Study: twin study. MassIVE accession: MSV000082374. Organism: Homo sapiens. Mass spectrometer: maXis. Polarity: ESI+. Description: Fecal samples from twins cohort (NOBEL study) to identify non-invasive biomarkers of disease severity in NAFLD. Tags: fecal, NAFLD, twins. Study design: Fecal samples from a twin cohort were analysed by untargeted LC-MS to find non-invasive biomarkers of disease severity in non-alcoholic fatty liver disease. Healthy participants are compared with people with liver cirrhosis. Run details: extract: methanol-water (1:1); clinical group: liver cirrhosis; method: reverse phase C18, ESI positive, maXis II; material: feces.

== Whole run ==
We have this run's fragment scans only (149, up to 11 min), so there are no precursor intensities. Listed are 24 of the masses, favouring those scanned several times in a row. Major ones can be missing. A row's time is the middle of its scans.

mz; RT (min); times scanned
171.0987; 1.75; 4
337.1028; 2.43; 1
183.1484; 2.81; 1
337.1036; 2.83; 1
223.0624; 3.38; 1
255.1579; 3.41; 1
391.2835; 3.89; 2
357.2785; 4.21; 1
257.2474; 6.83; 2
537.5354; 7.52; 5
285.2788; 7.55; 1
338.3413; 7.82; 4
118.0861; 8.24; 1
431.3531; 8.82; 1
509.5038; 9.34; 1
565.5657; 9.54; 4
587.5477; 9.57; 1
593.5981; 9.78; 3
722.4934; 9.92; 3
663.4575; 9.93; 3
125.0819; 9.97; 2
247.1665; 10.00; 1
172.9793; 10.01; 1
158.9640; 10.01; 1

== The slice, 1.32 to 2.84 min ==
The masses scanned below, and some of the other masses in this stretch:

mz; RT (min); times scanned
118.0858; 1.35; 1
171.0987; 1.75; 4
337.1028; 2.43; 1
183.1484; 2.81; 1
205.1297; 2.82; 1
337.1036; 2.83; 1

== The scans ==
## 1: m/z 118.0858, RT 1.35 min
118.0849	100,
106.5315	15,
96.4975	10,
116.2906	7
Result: Ion formula probably C5H12NO2+. Possibly formed in the source.

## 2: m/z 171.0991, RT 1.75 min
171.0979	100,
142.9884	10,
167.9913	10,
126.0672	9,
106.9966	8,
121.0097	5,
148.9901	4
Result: Ion formula probably C7H16NaO3+. A better scan would help confirm this.

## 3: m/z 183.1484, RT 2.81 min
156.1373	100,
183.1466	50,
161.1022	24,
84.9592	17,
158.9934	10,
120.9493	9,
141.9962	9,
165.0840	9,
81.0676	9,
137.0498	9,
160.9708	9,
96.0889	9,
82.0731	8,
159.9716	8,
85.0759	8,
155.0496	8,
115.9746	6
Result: Ion C10H19N2O+, likely [M+H]+ of C10H18N2O; structure open. A better scan would help confirm this.
Peaks: m/z 85.0759 C4H9N2+ (loss of C6H10O) | m/z 156.1373 C9H18NO+ (loss of HCN) | m/z 183.1466 C10H19N2O+ precursor

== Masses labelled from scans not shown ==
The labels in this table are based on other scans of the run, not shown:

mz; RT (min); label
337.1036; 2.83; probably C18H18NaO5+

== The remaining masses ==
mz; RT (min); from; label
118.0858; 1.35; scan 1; tentatively C5H12NO2+
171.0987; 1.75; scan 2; tentatively C7H16NaO3+
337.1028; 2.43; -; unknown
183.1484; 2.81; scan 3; probably C10H18N2O [M+H]+
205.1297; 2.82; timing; probably [M+Na]+ of the molecule that gives 183.1484 (C10H18N2O)

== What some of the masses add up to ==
- At 2.81 min, 2 masses probably come from one molecule, C10H18N2O: 183.1484 [M+H]+ and 205.1297 [M+Na]+.